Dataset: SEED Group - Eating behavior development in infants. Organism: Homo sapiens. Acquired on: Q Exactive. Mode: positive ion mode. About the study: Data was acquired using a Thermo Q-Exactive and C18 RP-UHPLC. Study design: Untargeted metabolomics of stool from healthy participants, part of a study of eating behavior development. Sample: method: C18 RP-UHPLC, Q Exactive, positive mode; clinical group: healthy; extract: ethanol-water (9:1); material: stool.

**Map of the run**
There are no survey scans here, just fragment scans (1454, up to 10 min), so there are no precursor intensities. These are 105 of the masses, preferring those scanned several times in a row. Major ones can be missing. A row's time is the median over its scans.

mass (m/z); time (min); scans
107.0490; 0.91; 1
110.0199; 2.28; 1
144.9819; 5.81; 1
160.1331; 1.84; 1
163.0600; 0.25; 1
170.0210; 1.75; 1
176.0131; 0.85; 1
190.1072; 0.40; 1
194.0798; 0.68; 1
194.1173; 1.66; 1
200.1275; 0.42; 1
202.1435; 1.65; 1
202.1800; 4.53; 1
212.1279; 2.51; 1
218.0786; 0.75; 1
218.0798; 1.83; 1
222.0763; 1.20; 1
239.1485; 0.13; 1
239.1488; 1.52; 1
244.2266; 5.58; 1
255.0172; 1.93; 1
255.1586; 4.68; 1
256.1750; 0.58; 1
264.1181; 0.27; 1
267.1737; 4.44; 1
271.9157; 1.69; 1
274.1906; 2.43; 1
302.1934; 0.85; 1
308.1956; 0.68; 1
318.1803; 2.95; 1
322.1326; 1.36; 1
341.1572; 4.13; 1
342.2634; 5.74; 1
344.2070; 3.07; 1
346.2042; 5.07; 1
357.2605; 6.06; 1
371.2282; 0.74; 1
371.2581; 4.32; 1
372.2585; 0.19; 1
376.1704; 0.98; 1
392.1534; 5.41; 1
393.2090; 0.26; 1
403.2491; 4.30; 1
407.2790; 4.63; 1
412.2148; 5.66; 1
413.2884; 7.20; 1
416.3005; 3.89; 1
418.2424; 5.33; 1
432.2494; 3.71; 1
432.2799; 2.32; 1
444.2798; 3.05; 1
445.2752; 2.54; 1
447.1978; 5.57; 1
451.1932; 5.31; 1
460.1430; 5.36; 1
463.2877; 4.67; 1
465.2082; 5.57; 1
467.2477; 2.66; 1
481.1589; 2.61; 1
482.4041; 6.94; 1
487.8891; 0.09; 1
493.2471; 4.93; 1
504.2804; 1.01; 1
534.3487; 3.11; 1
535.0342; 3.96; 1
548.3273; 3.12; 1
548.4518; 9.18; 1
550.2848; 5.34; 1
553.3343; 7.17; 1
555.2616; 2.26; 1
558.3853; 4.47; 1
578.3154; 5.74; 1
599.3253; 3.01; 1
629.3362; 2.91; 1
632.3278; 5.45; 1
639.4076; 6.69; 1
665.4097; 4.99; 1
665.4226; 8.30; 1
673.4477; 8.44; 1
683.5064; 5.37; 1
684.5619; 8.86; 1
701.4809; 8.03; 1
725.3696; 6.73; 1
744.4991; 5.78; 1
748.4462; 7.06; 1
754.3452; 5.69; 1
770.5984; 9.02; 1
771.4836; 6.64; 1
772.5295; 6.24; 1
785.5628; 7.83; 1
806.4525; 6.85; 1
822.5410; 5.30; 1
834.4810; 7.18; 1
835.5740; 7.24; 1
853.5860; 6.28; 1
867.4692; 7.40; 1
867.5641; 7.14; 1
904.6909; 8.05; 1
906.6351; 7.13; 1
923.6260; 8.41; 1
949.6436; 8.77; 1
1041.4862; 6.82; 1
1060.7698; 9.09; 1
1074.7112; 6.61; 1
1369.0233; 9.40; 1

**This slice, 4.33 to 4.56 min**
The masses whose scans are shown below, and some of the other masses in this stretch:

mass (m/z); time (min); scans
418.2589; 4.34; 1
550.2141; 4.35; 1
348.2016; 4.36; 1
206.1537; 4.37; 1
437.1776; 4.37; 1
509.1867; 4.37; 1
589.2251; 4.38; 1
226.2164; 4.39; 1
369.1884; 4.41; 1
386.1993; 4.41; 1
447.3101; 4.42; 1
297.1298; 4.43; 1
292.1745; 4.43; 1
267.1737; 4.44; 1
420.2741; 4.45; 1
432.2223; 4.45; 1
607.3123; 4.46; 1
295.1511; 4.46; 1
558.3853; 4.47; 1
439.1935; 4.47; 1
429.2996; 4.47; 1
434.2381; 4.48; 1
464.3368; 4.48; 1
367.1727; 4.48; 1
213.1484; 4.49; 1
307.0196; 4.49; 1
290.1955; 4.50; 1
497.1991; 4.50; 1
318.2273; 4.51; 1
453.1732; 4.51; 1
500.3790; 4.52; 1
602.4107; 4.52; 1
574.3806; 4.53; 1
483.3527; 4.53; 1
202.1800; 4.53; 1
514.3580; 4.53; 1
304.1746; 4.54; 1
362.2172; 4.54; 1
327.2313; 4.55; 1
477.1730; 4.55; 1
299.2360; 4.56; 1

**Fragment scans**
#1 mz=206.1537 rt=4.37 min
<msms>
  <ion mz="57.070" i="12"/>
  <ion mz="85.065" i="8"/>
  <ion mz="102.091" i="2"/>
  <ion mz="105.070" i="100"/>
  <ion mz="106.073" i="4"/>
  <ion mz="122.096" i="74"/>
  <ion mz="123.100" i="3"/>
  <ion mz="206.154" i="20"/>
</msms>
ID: C13H20NO+; most likely C13H19NO as [M+H]+. No structure assigned. (p = 1.00). Likely class: Fatty Acyls.
Structure candidates for C13H19NO [M+H]+, most likely first: N-(2-phenylethyl)pentanamide, CCCCC(=O)NCCc1ccccc1: 19%; 3-methyl-n-(2-phenylethyl)butanamide, CC(C)CC(=O)NCCc1ccccc1: 19%; 2-Methylbutyric acid 2-phenylethylamide, CCC(C)C(=O)NCCc1ccccc1: 3%; none of these: 59%
Peak formulas, by exact mass: 57.070 C4H9+; 85.065 C5H9O+; 105.070 C8H9+; 122.096 C8H12N+; 206.154 precursor

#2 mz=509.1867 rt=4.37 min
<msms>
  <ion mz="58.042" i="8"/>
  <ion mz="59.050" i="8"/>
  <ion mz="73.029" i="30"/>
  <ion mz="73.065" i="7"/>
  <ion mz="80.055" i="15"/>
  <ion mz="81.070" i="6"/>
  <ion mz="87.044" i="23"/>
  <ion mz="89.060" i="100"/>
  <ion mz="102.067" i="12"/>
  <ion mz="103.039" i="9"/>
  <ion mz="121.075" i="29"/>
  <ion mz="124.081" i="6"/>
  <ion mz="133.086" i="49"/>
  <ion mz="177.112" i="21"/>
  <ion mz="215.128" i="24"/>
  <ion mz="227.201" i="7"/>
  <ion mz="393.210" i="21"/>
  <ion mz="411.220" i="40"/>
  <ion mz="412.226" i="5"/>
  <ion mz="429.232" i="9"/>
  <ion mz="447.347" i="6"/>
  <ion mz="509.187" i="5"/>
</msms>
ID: Low-mass fragments fit 121.075 C7H9N2+, 103.039 C4H7O3+, 89.060 C4H9O2+, 87.044 C4H7O2+, 81.070 C6H9+, 73.065 C4H9O+, 73.029 C3H5O2+, 59.050 C3H7O+. Commonly read as 89.060 (polyethylene glycol unit), though other structures fit. No confident formula. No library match.

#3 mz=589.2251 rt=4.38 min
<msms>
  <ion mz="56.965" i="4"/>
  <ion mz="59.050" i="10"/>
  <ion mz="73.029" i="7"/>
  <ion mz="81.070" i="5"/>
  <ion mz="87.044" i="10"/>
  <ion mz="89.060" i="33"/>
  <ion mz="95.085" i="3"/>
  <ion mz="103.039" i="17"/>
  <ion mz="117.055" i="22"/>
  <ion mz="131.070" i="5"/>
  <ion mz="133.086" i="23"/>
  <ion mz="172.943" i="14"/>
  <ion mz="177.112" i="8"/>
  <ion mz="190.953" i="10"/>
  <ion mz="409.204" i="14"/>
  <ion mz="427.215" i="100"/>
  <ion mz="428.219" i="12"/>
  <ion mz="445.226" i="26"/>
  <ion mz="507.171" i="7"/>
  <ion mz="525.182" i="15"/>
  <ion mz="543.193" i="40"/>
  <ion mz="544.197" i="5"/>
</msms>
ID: Low-mass fragments fit 131.070 C6H11O3+, 117.055 C5H9O3+, 103.039 C4H7O3+, 89.060 C4H9O2+, 87.044 C4H7O2+, 73.029 C3H5O2+, 59.050 C3H7O+. Commonly read as 89.060 (polyethylene glycol unit), though other structures fit. No confident formula. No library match.

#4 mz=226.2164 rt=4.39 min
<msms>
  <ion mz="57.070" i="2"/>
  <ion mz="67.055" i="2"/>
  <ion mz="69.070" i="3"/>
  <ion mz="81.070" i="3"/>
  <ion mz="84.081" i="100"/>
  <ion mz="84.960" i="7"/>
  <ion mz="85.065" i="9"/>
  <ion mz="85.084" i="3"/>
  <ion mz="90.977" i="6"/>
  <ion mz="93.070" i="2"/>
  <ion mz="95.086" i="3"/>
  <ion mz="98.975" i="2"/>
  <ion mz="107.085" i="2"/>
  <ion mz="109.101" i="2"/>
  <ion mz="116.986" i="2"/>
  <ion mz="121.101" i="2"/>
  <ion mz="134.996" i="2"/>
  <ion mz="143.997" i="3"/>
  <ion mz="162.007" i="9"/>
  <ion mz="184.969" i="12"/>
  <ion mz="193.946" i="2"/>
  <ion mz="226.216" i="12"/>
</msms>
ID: Composition C14H28NO+; not identified further. (p = 0.99).
Peak formulas, by exact mass: 84.081 C5H10N+; 85.065 C5H9O+; 226.216 precursor

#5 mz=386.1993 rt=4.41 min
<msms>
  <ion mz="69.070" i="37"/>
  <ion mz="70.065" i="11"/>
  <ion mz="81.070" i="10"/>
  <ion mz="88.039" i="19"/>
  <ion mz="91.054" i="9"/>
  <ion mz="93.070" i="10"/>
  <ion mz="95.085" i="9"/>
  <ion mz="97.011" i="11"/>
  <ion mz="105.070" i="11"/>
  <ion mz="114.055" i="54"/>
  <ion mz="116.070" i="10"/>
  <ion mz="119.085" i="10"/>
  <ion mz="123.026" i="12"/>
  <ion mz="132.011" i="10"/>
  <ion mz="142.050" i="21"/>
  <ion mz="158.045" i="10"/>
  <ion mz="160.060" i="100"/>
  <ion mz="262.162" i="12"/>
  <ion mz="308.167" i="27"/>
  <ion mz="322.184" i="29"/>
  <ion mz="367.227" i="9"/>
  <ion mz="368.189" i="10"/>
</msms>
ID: Ion formula probably C19H32NO5S+. (p = 0.81).
Peak formulas, by exact mass: 69.070 C5H9+; 70.065 C4H8N+; 81.070 C6H9+; 88.039 C3H6NO2+; 91.054 C7H7+; 93.070 C7H9+; 95.085 C7H11+; 97.011 C5H5S+; 105.070 C8H9+; 114.055 C5H8NO2+; 116.070 C5H10NO2+; 119.085 C9H11+; 123.026 C7H7S+; 132.011 C4H6NO2S+; 142.050 C6H8NO3+; 158.045 C6H8NO4+; 160.060 C6H10NO4+; 262.162 C16H24NS+; 308.167 C17H26NO2S+; 322.184 C18H28NO2S+; 368.189 C19H30NO4S+

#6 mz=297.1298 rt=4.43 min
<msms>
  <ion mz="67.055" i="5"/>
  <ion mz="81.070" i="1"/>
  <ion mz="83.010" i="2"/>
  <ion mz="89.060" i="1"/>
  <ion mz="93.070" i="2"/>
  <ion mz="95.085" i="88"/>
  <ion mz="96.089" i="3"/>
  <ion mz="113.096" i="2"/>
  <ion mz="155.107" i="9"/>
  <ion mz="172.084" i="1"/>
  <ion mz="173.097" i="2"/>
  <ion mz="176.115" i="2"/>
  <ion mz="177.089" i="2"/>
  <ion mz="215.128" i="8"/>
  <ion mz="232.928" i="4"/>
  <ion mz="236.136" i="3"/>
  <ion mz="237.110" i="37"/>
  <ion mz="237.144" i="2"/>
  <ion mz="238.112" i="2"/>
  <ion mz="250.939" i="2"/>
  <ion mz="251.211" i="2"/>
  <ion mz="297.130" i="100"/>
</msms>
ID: C13H22NaO6+; most likely C13H22O6 as [M+Na]+. No structure assigned. (p = 0.87).
Structure candidates for C13H22O6 [M+Na]+, most likely first: (3,5-diacetyloxy-2,4-dimethylpentyl) acetate, CC(=O)OCC(C)C(OC(C)=O)C(C)COC(C)=O: 5%; 2,2-bis(acetyloxymethyl)pentyl acetate, CCCC(COC(C)=O)(COC(C)=O)COC(C)=O: 5%; 4,7-diacetyloxyheptyl acetate, CC(=O)OCCCC(CCCOC(C)=O)OC(C)=O: 4%; none of these: 86%
Peak formulas, by exact mass: 67.055 C5H7+; 95.085 C7H11+; 155.107 C9H15O2+; 215.128 C11H19O4+; 237.110 C11H18NaO4+; 297.130 precursor

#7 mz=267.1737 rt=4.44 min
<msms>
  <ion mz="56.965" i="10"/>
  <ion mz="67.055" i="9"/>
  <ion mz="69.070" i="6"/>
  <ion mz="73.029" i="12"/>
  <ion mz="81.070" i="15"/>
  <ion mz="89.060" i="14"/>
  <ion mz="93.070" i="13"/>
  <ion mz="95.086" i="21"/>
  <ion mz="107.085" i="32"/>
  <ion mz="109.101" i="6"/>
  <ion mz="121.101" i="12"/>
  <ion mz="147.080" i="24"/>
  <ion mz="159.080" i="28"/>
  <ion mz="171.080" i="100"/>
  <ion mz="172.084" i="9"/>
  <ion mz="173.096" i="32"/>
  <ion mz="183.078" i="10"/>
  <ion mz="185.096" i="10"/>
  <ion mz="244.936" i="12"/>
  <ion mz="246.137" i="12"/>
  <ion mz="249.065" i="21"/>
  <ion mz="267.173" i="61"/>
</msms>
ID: Composition C19H23O+; not identified further. (p = 1.00). Likely class: Steroids and steroid derivatives.
Peak formulas, by exact mass: 67.055 C5H7+; 69.070 C5H9+; 81.070 C6H9+; 93.070 C7H9+; 95.086 C7H11+; 107.085 C8H11+; 109.101 C8H13+; 121.101 C9H13+; 147.080 C10H11O+; 159.080 C11H11O+; 171.080 C12H11O+; 173.096 C12H13O+; 185.096 C13H13O+; 267.173 precursor

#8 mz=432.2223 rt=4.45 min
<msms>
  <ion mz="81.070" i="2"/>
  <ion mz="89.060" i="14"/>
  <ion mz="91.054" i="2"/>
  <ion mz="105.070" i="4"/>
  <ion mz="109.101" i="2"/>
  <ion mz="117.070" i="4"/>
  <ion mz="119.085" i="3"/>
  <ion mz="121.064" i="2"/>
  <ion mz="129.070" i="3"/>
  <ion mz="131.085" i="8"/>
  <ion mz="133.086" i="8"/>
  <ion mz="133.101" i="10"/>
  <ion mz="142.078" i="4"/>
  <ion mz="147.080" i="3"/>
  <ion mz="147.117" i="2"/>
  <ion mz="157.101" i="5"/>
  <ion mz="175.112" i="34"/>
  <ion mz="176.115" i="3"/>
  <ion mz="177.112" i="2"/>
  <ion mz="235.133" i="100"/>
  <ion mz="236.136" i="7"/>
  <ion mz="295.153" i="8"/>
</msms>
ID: C20H34NO9+; most likely C20H30O9 as [M+NH4]+. No structure assigned. (p = 0.99). Likely class: Carboxylic acids and derivatives.
Peak formulas, by exact mass: 89.060 C4H9O2+; 105.070 C8H9+; 117.070 C9H9+; 131.085 C10H11+; 157.101 C12H13+; 175.112 C12H15O+; 235.133 C14H19O3+; 295.153 C16H23O5+

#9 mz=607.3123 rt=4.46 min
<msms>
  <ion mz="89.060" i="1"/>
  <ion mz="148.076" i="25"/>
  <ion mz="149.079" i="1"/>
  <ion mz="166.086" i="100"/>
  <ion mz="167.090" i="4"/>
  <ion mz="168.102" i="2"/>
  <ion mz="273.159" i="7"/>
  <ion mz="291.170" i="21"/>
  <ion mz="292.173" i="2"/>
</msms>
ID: Ion formula probably C33H43N4O7+. (p = 0.88).
Peak formulas, by exact mass: 148.076 C9H10NO+; 166.086 C9H12NO2+; 273.159 C16H21N2O2+; 291.170 C16H23N2O3+

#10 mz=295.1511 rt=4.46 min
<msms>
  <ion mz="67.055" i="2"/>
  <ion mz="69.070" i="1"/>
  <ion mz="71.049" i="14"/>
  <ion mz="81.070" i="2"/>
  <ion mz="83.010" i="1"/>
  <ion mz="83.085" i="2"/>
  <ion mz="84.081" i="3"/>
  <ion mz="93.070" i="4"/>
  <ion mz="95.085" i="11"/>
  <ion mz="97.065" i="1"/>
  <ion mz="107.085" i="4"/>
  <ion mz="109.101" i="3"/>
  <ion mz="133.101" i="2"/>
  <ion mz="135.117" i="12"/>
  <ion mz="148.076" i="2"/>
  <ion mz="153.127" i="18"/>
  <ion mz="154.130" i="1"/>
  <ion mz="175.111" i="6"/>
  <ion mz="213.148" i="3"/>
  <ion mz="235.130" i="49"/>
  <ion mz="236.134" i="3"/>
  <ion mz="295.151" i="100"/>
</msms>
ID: C14H24NaO5+; most likely C14H24O5 as [M+Na]+. No structure assigned. This scan alone may not settle the call. (p = 0.86).
Peak formulas, by exact mass: 71.049 C4H7O+; 81.070 C6H9+; 83.085 C6H11+; 93.070 C7H9+; 95.085 C7H11+; 107.085 C8H11+; 109.101 C8H13+; 135.117 C10H15+; 153.127 C10H17O+; 213.148 C12H21O3+; 235.130 C12H20NaO3+; 295.151 precursor

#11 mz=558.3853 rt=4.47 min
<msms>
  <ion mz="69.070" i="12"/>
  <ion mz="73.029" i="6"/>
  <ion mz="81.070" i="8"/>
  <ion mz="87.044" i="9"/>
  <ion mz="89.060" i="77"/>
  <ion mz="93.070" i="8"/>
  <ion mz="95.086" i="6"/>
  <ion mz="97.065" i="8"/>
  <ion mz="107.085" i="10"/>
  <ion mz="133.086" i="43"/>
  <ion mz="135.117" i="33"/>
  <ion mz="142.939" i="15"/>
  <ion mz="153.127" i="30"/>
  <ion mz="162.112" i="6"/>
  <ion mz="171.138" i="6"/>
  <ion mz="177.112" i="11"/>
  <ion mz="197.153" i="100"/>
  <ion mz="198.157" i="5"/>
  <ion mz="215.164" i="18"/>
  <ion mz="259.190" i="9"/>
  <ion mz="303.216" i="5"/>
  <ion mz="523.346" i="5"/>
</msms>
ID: C26H56NO11+; most likely C26H52O11 as [M+NH4]+. No structure assigned. (p = 0.98).
Structure candidates for C26H52O11 [M+NH4]+, most likely first: O=C(CCCCCCCCCO)OCCOCCOCCOCCOCCOCCOCCOCCO (in silico): 14%; none of these: 86%
Peak formulas, by exact mass: 69.070 C5H9+; 73.029 C3H5O2+; 81.070 C6H9+; 87.044 C4H7O2+; 89.060 C4H9O2+; 93.070 C7H9+; 95.086 C7H11+; 97.065 C6H9O+; 107.085 C8H11+; 135.117 C10H15+; 153.127 C10H17O+; 162.112 C7H16NO3+; 171.138 C10H19O2+; 177.112 C8H17O4+; 197.153 C12H21O2+; 215.164 C12H23O3+; 259.190 C14H27O4+; 303.216 C16H31O5+; 523.346 C26H51O10+

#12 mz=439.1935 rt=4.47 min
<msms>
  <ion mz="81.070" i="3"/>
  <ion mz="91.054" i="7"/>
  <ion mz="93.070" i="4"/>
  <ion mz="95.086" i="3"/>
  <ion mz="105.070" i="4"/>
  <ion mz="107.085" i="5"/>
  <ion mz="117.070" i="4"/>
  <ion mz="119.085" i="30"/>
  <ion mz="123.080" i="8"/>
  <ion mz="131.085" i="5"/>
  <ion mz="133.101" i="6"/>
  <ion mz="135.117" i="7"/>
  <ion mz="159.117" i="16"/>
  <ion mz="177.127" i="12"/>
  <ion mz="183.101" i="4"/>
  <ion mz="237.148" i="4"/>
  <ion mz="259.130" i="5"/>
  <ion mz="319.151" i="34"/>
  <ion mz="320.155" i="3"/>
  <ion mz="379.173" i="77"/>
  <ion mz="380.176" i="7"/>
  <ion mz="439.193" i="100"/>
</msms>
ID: C20H32NaO9+; most likely C20H32O9 as [M+Na]+. No structure assigned. (p = 0.99).
Peak formulas, by exact mass: 81.070 C6H9+; 91.054 C7H7+; 93.070 C7H9+; 105.070 C8H9+; 107.085 C8H11+; 117.070 C9H9+; 119.085 C9H11+; 123.080 C8H11O+; 131.085 C10H11+; 135.117 C10H15+; 159.117 C12H15+; 177.127 C12H17O+; 183.101 C10H15O3+; 237.148 C14H21O3+; 259.130 C14H20NaO3+; 319.151 C16H24NaO5+; 379.173 C18H28NaO7+; 439.193 precursor

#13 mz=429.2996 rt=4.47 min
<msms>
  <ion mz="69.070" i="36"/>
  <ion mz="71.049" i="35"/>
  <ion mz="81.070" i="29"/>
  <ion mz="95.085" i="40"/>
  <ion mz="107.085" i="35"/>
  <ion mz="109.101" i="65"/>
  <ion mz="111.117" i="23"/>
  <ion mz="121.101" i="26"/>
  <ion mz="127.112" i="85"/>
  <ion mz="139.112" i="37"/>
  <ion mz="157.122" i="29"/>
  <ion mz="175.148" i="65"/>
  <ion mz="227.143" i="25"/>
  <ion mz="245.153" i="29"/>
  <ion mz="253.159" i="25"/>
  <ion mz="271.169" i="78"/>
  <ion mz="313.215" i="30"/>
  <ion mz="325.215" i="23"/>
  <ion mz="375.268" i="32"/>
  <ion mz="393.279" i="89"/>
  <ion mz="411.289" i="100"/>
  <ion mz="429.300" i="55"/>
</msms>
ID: Composition C27H41O4+; not identified further. (p = 1.00).
Peak formulas, by exact mass: 69.070 C5H9+; 71.049 C4H7O+; 81.070 C6H9+; 95.085 C7H11+; 107.085 C8H11+; 109.101 C8H13+; 111.117 C8H15+; 121.101 C9H13+; 127.112 C8H15O+; 139.112 C9H15O+; 157.122 C9H17O2+; 175.148 C13H19+; 227.143 C16H19O+; 245.153 C16H21O2+; 253.159 C18H21O+; 271.169 C18H23O2+; 313.215 C21H29O2+; 325.215 C22H29O2+; 375.268 C27H35O+; 393.279 C27H37O2+; 411.289 C27H39O3+; 429.300 precursor

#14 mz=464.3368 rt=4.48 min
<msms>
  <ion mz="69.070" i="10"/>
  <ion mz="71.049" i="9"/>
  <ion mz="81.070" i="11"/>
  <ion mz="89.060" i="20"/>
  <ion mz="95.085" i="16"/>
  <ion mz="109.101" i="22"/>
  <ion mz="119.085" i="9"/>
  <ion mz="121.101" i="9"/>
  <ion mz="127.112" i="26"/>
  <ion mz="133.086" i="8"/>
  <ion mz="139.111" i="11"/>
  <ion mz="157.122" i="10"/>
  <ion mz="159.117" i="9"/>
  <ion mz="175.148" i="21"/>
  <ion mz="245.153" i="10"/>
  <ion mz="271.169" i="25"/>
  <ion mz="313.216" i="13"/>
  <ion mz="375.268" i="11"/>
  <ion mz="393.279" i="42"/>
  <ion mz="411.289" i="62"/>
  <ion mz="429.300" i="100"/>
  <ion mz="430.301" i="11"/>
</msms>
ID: C27H46NO5+; most likely C27H42O5 as [M+NH4]+. No structure assigned. (p = 0.85).
Peak formulas, by exact mass: 69.070 C5H9+; 71.049 C4H7O+; 81.070 C6H9+; 95.085 C7H11+; 109.101 C8H13+; 119.085 C9H11+; 121.101 C9H13+; 127.112 C8H15O+; 139.111 C9H15O+; 157.122 C9H17O2+; 159.117 C12H15+; 175.148 C13H19+; 245.153 C16H21O2+; 375.268 C27H35O+; 393.279 C27H37O2+; 411.289 C27H39O3+; 429.300 C27H41O4+

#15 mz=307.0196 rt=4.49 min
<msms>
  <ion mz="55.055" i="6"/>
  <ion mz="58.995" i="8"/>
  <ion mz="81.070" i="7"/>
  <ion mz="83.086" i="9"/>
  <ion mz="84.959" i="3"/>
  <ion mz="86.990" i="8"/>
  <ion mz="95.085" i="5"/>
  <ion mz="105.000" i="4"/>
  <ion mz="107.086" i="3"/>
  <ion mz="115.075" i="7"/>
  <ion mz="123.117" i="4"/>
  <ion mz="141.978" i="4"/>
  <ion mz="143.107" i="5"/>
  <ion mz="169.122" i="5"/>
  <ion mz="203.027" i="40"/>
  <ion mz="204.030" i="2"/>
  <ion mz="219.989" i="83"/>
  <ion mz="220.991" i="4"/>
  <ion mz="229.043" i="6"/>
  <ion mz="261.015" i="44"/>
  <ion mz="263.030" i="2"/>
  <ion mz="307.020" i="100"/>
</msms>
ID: Tentatively O=C(O)C1CSC(c2csc(-c3ccccc3O)n2)=N1 (C13H10N2O3S2, [M+H]+). (p = 0.52). Likely class: Carboxylic acids and derivatives.
Structure candidates for C13H10N2O3S2 [M+H]+, most likely first: O=C(O)C1CSC(c2csc(-c3ccccc3O)n2)=N1: 52%; C=COc1ccc2nc(C3=NC(C(=O)O)CS3)sc2c1: 6%; O=C(O)C1CSC(C=Cc2nc3ccc(O)cc3s2)=N1: 3%; none of these: 39%
Peak formulas, by exact mass: 58.995 C2H3S+; 86.990 C3H3OS+; 105.000 C3H5O2S+; 141.978 C5H4NS2+; 203.027 C10H7N2OS+; 219.989 C10H6NOS2+; 229.043 C12H9N2OS+; 261.015 C12H9N2OS2+; 307.020 precursor

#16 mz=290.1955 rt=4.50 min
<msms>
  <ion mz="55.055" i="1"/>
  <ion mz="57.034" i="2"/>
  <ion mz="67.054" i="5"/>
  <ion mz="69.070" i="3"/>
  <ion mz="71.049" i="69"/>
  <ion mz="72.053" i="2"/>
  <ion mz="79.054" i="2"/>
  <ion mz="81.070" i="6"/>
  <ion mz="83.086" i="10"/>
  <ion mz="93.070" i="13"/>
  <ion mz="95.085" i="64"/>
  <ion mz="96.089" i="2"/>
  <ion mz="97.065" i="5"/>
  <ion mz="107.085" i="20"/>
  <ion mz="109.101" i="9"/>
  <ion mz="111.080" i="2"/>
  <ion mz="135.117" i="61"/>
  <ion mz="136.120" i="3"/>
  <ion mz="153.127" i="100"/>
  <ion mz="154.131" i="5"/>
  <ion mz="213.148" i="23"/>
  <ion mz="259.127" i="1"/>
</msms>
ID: Appears at about the same time as scan 10, and the two masses fit one molecule, C14H24O5, as [M+Na]+ there and [M+NH4]+ here. The ion is then C14H28NO5+.
Peak formulas, by exact mass: 67.054 C5H7+; 71.049 C4H7O+; 81.070 C6H9+; 83.086 C6H11+; 93.070 C7H9+; 95.085 C7H11+; 97.065 C6H9O+; 107.085 C8H11+; 109.101 C8H13+; 135.117 C10H15+; 153.127 C10H17O+; 213.148 C12H21O3+

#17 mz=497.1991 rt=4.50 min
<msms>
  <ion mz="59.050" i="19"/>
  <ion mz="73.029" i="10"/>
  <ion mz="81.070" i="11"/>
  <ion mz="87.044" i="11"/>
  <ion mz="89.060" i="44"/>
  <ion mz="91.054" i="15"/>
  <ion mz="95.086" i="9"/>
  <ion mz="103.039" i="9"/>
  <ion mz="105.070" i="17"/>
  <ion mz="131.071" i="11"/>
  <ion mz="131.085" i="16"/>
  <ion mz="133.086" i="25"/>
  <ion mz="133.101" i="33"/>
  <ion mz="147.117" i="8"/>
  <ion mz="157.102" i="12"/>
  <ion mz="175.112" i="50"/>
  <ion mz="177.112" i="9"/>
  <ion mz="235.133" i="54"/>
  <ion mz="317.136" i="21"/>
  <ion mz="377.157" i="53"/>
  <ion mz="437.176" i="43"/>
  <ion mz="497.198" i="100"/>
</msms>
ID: Ion formula probably C22H34NaO11+. (p = 0.56).
Peak formulas, by exact mass: 59.050 C3H7O+; 73.029 C3H5O2+; 81.070 C6H9+; 87.044 C4H7O2+; 89.060 C4H9O2+; 91.054 C7H7+; 95.086 C7H11+; 103.039 C4H7O3+; 105.070 C8H9+; 131.071 C6H11O3+; 131.085 C10H11+; 147.117 C11H15+; 157.102 C12H13+; 175.112 C12H15O+; 177.112 C8H17O4+; 235.133 C14H19O3+; 317.136 C16H22NaO5+; 377.157 C18H26NaO7+; 437.176 C20H30NaO9+; 497.198 precursor

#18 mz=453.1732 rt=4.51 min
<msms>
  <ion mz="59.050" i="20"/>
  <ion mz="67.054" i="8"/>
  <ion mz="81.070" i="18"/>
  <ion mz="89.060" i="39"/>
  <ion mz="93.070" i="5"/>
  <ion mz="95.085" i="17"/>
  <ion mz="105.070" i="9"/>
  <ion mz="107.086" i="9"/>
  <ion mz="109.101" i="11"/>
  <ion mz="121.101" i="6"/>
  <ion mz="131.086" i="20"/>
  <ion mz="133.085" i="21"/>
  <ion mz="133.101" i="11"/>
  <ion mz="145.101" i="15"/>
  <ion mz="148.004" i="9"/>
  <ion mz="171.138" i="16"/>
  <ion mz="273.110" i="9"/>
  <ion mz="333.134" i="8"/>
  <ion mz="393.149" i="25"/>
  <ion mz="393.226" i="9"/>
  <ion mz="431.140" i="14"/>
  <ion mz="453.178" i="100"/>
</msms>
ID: Neutral losses: C6H12O6 to 273.110. Low-mass fragments fit 171.138 C10H19O2+, 145.101 C11H13+, 131.086 C10H11+, 121.101 C9H13+, 109.101 C8H13+, 107.086 C8H11+, 105.070 C8H9+, 95.085 C7H11+, 93.070 C7H9+, 89.060 C4H9O2+, 81.070 C6H9+, 67.054 C5H7+, 59.050 C3H7O+. Commonly read as 89.060 (polyethylene glycol unit), though other structures fit. No confident formula. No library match.

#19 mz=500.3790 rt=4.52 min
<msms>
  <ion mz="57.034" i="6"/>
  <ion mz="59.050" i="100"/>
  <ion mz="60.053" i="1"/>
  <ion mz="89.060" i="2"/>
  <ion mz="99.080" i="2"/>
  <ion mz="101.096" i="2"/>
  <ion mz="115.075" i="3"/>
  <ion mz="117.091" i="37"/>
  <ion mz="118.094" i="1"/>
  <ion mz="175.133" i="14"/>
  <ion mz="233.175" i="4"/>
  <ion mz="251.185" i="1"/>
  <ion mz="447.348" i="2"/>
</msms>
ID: Likely PPG (8), CC(O)COC(C)COC(C)COC(C)COC(C)COC(C)COC(C)COC(C)CO (C24H50O9, [M+NH4]+). (p = 0.72).
Structure candidates for C24H50O9 [M+NH4]+, most likely first: PPG (8), CC(O)COC(C)COC(C)COC(C)COC(C)COC(C)COC(C)COC(C)CO: 72%; CC(O)COC(C)COC(C)COC(C)COCC(C)OCC(C)OCC(C)OCC(C)O: 6%; none of these: 22%
Peak formulas, by exact mass: 57.034 C3H5O+; 59.050 C3H7O+; 117.091 C6H13O2+; 175.133 C9H19O3+; 233.175 C12H25O4+

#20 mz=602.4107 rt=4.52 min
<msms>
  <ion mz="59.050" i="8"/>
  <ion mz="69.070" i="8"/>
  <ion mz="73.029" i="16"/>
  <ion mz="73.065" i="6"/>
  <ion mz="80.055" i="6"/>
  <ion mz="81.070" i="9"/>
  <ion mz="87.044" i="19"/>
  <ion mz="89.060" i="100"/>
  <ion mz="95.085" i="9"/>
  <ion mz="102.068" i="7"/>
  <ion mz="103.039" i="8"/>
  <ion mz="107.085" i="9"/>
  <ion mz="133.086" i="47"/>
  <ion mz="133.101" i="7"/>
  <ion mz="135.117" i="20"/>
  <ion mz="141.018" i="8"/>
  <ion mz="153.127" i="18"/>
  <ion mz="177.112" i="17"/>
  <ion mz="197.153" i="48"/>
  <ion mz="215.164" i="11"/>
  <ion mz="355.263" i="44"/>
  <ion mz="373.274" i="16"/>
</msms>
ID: C28H60NO12+; most likely C28H56O12 as [M+NH4]+. No structure assigned. (p = 0.94).
Peak formulas, by exact mass: 59.050 C3H7O+; 69.070 C5H9+; 73.029 C3H5O2+; 73.065 C4H9O+; 81.070 C6H9+; 87.044 C4H7O2+; 89.060 C4H9O2+; 95.085 C7H11+; 103.039 C4H7O3+; 107.085 C8H11+; 135.117 C10H15+; 141.018 C6H5O4+; 153.127 C10H17O+; 177.112 C8H17O4+; 197.153 C12H21O2+; 215.164 C12H23O3+

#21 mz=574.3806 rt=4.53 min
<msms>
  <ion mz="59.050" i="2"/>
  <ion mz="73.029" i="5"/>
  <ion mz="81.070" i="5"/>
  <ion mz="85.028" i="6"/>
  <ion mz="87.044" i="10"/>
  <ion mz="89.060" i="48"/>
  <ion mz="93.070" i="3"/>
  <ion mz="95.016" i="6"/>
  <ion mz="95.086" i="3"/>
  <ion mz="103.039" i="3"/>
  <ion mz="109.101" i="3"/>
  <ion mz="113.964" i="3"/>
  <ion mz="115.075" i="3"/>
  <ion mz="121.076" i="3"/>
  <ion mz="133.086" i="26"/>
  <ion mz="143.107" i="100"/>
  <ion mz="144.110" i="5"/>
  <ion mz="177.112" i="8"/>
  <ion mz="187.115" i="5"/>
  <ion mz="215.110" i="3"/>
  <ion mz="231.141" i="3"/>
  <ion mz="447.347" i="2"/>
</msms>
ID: Tentatively CCCCCC(=O)OCCOCCOCCOCCOCCOCCOCCOCCOCCOCCO (C26H52O12, [M+NH4]+). (p = 0.70). Likely class: Fatty Acyls.
Structure candidates for C26H52O12 [M+NH4]+, most likely first: CCCCCC(=O)OCCOCCOCCOCCOCCOCCOCCOCCOCCOCCO: 70%; none of these: 30%
Peak formulas, by exact mass: 73.029 C3H5O2+; 81.070 C6H9+; 85.028 C4H5O2+; 87.044 C4H7O2+; 89.060 C4H9O2+; 143.107 C8H15O2+; 177.112 C8H17O4+

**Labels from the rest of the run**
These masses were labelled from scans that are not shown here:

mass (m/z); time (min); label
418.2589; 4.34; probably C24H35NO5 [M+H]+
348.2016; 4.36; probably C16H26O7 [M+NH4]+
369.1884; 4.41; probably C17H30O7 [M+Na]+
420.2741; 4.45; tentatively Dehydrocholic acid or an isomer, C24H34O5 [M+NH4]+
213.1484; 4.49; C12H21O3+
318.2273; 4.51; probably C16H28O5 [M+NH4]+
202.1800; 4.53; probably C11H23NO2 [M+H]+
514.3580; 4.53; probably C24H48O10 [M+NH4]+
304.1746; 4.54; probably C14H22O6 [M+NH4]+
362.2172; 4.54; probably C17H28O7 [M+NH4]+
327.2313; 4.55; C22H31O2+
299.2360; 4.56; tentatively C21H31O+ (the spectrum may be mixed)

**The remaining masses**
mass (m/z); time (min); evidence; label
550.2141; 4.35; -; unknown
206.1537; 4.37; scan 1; probably C13H19NO [M+H]+
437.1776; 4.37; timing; probably [M+Na]+ of the molecule that gives 432.2223 (C20H30O9)
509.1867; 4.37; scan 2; unknown
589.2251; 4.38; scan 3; unknown
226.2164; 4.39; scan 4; C14H28NO+
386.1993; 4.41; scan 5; tentatively C19H32NO5S+
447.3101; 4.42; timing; probably [M+H]+ of the molecule that gives 464.3368 (C27H42O5)
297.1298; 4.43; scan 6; probably C13H22O6 [M+Na]+
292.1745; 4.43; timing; probably [M+NH4]+ of the molecule that gives 297.1298 (C13H22O6)
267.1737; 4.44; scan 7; C19H23O+
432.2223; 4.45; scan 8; probably C20H30O9 [M+NH4]+
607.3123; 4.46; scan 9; tentatively C33H43N4O7+
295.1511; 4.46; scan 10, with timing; probably [M+Na]+ of the molecule that gives 290.1955 (C14H24O5)
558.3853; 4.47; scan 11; probably C26H52O11 [M+NH4]+
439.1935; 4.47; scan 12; probably C20H32O9 [M+Na]+
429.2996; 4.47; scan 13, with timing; probably [M+H-H2O]+ of the molecule that gives 464.3368 (C27H42O5)
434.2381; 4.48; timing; probably [M+NH4]+ of the molecule that gives 439.1935 (C20H32O9)
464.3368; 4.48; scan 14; probably C27H42O5 [M+NH4]+
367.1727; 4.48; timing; probably [M+Na]+ of the molecule that gives 362.2172 (C17H28O7)
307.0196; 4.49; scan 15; tentatively O=C(O)C1CSC(c2csc(-c3ccccc3O)n2)=N1, C13H10N2O3S2 [M+H]+
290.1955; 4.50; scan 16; probably C14H24O5 [M+NH4]+
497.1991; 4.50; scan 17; tentatively C22H34NaO11+
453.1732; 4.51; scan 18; unknown
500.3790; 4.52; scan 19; likely PPG (8), C24H50O9 [M+NH4]+, usually a lab contaminant
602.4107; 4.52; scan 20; probably C28H56O12 [M+NH4]+
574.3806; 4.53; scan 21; tentatively CCCCCC(=O)OCCOCCOCCOCCOCCOCCOCCOCCOCCOCCO, C26H52O12 [M+NH4]+, usually a lab contaminant
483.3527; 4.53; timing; probably [M+H]+ of the molecule that gives 500.3790 (likely PPG (8)), usually a lab contaminant
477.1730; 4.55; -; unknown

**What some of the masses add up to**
- At 4.43 min, 2 masses probably come from one molecule, C13H22O6: 297.1298 [M+Na]+ and 292.1745 [M+NH4]+.
- At 4.45 min, 2 masses probably come from one molecule, C20H30O9: 432.2223 [M+NH4]+ and 437.1776 [M+Na]+.
- At 4.47 min, 2 masses probably come from one molecule, C20H32O9: 439.1935 [M+Na]+ and 434.2381 [M+NH4]+.
- At 4.48 min, 3 masses probably come from one molecule, C27H42O5: 464.3368 [M+NH4]+, 447.3101 [M+H]+ and 429.2996 [M+H-H2O]+.
- At 4.50 min, 2 masses probably come from one molecule, C14H24O5: 290.1955 [M+NH4]+ and 295.1511 [M+Na]+.
- At 4.52 min, 2 masses probably come from one molecule, likely PPG (8) (C24H50O9), usually a lab contaminant: 500.3790 [M+NH4]+ and 483.3527 [M+H]+.
- At 4.54 min, 2 masses probably come from one molecule, C17H28O7: 362.2172 [M+NH4]+ and 367.1727 [M+Na]+.